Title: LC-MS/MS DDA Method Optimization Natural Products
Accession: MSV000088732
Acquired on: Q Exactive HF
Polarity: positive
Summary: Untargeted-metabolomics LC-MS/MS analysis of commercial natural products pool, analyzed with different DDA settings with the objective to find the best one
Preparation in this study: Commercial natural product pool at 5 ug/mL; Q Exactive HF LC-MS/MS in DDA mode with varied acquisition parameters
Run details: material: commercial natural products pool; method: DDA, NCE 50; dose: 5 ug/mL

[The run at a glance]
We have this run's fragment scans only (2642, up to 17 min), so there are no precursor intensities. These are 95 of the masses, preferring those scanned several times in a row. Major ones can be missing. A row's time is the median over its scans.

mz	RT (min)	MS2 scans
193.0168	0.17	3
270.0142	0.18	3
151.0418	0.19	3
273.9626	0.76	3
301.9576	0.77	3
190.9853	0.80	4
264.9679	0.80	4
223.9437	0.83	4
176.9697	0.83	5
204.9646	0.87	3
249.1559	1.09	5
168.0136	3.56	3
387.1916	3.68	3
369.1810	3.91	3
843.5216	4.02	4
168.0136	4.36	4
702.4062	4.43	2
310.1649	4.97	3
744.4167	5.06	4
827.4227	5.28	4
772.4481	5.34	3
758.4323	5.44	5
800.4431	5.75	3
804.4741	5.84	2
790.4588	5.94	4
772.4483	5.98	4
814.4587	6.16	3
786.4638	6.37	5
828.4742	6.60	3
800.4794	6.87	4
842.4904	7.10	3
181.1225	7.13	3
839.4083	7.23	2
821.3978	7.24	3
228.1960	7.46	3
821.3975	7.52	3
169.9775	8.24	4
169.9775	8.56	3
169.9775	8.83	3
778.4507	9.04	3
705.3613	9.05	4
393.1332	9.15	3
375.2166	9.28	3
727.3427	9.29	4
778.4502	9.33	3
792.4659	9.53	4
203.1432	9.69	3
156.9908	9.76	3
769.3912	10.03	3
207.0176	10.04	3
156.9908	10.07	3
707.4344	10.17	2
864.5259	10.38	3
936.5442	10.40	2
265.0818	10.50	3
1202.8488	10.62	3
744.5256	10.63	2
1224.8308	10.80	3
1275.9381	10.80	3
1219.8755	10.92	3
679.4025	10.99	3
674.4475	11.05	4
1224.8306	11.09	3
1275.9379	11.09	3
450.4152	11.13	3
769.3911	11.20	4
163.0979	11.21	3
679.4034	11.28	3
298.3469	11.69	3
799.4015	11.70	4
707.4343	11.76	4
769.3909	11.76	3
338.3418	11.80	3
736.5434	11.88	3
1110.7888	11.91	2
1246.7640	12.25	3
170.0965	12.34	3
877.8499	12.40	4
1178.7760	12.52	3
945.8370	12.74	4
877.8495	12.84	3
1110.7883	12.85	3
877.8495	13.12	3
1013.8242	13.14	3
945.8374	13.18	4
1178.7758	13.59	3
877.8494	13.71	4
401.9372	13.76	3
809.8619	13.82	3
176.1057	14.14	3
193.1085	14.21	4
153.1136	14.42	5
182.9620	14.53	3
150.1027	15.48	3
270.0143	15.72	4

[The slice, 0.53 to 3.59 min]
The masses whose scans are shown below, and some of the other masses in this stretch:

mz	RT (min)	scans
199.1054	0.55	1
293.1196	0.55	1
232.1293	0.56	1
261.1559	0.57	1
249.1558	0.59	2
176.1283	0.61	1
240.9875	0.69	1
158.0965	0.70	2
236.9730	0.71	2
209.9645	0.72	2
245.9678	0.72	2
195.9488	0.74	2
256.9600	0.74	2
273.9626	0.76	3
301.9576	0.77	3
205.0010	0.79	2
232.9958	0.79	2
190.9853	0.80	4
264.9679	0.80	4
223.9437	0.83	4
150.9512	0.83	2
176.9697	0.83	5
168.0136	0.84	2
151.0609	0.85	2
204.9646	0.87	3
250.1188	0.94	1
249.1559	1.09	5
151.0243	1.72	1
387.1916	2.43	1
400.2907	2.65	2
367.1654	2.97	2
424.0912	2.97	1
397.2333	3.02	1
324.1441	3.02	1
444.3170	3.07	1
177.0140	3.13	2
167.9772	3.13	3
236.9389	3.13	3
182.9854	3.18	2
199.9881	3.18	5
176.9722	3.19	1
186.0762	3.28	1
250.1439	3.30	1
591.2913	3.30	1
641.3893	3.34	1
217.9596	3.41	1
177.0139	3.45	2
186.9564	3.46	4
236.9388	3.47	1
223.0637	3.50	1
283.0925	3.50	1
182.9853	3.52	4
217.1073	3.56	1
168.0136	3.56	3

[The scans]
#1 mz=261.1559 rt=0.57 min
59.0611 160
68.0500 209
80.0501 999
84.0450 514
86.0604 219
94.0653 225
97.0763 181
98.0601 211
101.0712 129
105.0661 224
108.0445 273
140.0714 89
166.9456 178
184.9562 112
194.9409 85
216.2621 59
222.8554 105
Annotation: Assigned product ions: 84.0450 C4H6NO+, 80.0501 C5H6N+. C10H21N4O4+; most likely C10H20N4O4 as [M+H]+. No structure assigned. (p = 0.90) Class: Carboxylic acids and derivatives.

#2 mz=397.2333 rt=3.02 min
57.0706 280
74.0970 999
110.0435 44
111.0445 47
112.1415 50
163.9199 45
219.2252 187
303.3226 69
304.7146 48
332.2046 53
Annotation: By mass alone: 74.0970 C4H12N+. Candidate ion formulas, none certain: C20H33N2O6+ 0.13. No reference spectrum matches.

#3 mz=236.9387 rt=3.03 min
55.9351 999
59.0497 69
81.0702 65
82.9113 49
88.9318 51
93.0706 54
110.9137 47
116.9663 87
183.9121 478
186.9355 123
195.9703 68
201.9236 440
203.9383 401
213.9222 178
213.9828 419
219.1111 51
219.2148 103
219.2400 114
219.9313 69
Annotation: Likely inorganic or metal-containing ion. (p = 0.80)

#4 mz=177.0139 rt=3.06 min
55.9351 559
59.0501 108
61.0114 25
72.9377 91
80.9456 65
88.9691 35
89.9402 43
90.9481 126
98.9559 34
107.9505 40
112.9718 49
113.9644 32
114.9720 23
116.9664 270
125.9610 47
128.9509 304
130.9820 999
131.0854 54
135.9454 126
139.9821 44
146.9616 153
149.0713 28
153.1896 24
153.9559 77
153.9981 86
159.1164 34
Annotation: Likely inorganic or metal-containing ion. (p = 0.80)

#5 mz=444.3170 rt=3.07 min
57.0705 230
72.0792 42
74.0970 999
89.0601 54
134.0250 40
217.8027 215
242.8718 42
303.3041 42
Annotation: By mass alone: 89.0601 C4H9O2+, 74.0970 C4H12N+, 57.0705 C4H9+. Formula: undetermined. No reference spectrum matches.

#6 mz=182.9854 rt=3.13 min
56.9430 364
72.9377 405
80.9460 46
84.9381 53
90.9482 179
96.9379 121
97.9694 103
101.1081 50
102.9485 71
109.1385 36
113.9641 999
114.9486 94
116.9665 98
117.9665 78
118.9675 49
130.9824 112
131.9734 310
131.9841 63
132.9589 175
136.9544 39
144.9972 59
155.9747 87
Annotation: Likely inorganic or metal-containing ion. (p = 0.65)

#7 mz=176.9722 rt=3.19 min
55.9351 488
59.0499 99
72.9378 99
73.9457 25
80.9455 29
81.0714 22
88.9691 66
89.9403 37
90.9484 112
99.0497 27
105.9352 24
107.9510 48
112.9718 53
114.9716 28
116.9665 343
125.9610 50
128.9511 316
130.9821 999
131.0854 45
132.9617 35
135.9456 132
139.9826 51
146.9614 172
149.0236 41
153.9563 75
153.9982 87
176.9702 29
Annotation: Likely inorganic or metal-containing ion. (p = 0.80)

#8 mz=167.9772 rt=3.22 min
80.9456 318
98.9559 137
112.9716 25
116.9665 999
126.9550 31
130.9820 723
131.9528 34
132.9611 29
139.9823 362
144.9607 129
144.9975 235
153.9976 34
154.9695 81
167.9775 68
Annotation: Likely inorganic or metal-containing ion. (p = 0.80)

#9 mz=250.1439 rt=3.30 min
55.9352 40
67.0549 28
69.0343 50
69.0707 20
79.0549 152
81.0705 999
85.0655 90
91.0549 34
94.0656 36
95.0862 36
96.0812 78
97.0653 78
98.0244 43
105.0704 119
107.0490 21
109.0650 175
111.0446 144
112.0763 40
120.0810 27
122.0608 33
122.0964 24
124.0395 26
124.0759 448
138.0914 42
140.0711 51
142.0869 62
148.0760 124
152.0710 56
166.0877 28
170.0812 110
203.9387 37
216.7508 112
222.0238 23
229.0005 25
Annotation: Assigned product ions: 124.0759 C7H10NO+, 109.0650 C7H9O+, 81.0705 C6H9+. The ion is C14H20NO3+. (p = 1.00)

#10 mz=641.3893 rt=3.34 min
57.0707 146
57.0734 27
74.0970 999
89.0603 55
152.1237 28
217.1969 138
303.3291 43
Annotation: By mass alone: 89.0603 C4H9O2+, 74.0970 C4H12N+. Formula: undetermined. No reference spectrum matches.

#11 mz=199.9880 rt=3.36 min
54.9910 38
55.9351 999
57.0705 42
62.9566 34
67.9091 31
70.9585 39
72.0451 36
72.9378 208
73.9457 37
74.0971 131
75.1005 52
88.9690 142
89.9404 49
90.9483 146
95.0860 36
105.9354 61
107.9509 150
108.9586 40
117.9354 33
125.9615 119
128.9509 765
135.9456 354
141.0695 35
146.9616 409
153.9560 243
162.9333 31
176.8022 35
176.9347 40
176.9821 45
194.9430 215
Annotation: Likely inorganic or metal-containing ion. (p = 0.80)

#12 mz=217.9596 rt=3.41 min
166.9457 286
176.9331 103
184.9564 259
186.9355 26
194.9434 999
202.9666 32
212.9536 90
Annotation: Likely inorganic or metal-containing ion. (p = 0.80)

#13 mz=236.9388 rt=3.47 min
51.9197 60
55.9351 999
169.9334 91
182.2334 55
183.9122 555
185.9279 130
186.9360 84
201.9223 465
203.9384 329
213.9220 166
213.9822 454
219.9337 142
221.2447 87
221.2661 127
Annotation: Likely inorganic or metal-containing ion. (p = 0.80)

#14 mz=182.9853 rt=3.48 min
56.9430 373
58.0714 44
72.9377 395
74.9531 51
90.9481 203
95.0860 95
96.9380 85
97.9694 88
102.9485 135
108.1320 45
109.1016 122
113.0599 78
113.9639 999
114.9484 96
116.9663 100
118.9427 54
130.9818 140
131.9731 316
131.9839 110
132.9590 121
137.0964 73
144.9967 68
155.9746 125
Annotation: Likely inorganic or metal-containing ion. (p = 0.65)

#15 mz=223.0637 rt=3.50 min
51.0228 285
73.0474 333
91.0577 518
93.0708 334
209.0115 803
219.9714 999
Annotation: Likely inorganic or metal-containing ion. This scan alone may not settle the call. (p = 0.78)

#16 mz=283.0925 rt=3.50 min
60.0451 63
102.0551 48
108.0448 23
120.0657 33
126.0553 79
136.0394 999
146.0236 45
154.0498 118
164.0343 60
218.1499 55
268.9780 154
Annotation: Fragment formulas: 154.0498 C7H8NO3+, 136.0394 C7H6NO2+. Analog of methyl 2-[(3-formamido-2-hydroxybenzoyl)amino]-3-hydroxybutanoate (COC(=O)C(NC(=O)c1cccc(NC=O)c1O)C(C)O); mass difference -14.0157, -CH2. 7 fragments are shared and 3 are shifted. Likely C12H14N2O6, observed as [M+H]+. The link is tentative.

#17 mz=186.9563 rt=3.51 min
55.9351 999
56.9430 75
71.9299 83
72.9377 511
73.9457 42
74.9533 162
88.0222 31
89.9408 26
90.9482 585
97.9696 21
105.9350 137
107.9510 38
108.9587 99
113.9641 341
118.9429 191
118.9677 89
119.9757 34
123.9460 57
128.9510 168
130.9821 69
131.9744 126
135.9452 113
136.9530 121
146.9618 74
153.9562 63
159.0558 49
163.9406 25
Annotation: Likely inorganic or metal-containing ion. (p = 0.80)

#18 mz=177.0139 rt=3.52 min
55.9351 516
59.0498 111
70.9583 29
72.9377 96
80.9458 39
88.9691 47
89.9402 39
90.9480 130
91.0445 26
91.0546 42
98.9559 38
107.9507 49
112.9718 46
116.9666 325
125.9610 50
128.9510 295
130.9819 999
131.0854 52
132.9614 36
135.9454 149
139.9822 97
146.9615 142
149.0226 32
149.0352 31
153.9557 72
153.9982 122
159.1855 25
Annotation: Likely inorganic or metal-containing ion. (p = 0.80)

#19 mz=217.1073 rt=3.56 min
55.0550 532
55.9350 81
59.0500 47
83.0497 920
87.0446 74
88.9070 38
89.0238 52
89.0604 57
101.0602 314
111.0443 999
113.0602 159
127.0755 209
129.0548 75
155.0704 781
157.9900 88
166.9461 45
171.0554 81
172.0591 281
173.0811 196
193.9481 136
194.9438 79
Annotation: Neutral losses: C6H10O5 to 55.0550. Fragment formulas: 155.0704 C8H11O3+, 111.0443 C6H7O2+, 83.0497 C5H7O+, 55.0550 C4H7+. C10H17O5+; most likely C10H16O5 as [M+H]+. No structure assigned. (p = 0.86)

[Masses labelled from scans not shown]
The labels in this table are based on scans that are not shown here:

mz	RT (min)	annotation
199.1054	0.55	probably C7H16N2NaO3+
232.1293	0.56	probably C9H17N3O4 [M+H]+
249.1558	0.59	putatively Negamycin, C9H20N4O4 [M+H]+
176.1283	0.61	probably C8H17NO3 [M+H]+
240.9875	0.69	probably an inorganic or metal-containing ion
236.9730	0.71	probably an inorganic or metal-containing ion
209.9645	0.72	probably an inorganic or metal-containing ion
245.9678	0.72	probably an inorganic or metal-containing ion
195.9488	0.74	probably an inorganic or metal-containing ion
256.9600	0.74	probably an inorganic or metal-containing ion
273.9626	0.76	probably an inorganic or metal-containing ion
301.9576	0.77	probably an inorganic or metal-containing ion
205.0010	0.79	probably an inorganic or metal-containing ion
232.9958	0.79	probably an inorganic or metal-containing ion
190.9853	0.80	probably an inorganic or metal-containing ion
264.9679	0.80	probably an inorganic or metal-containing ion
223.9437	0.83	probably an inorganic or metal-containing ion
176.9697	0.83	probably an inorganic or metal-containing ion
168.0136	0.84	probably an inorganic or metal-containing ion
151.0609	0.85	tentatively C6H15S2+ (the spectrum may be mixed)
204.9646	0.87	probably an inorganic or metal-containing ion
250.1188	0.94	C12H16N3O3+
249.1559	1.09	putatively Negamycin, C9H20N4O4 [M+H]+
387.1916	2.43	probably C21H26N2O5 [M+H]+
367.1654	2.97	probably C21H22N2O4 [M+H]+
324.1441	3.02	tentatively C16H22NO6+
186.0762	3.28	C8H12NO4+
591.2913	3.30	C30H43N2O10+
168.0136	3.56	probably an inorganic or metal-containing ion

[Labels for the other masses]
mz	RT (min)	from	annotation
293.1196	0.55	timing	probably [M+2Na-H]+ of the molecule that gives 249.1558 (putatively Negamycin)
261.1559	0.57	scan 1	probably C10H20N4O4 [M+H]+
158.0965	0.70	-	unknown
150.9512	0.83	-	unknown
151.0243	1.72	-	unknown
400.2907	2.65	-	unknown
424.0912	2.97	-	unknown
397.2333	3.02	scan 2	unknown
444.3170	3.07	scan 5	unknown
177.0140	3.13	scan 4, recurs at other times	probably an inorganic or metal-containing ion (perhaps background, or a peak's tail)
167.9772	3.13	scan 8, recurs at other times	probably an inorganic or metal-containing ion (perhaps background, or a peak's tail)
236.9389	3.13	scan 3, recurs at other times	probably an inorganic or metal-containing ion (perhaps background, or a peak's tail)
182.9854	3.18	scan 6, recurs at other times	probably an inorganic or metal-containing ion (perhaps background, or a peak's tail)
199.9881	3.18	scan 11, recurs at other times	probably an inorganic or metal-containing ion (perhaps background, or a peak's tail)
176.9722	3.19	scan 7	probably an inorganic or metal-containing ion
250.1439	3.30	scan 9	C14H20NO3+
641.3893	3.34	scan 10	unknown
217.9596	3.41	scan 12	probably an inorganic or metal-containing ion
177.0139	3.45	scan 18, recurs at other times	probably an inorganic or metal-containing ion (perhaps background, or a peak's tail)
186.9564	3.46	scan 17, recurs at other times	probably an inorganic or metal-containing ion (perhaps background, or a peak's tail)
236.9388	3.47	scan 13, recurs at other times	probably an inorganic or metal-containing ion (perhaps background, or a peak's tail)
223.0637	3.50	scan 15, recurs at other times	probably an inorganic or metal-containing ion (perhaps background, or a peak's tail)
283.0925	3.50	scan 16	probably C12H14N2O6 [M+H]+
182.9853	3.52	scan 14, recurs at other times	probably an inorganic or metal-containing ion (perhaps background, or a peak's tail)
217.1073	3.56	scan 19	probably C10H16O5 [M+H]+

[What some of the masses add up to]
- At 0.59 min, 2 masses probably come from one molecule, putatively Negamycin (C9H20N4O4): 249.1558 [M+H]+ and 293.1196 [M+2Na-H]+.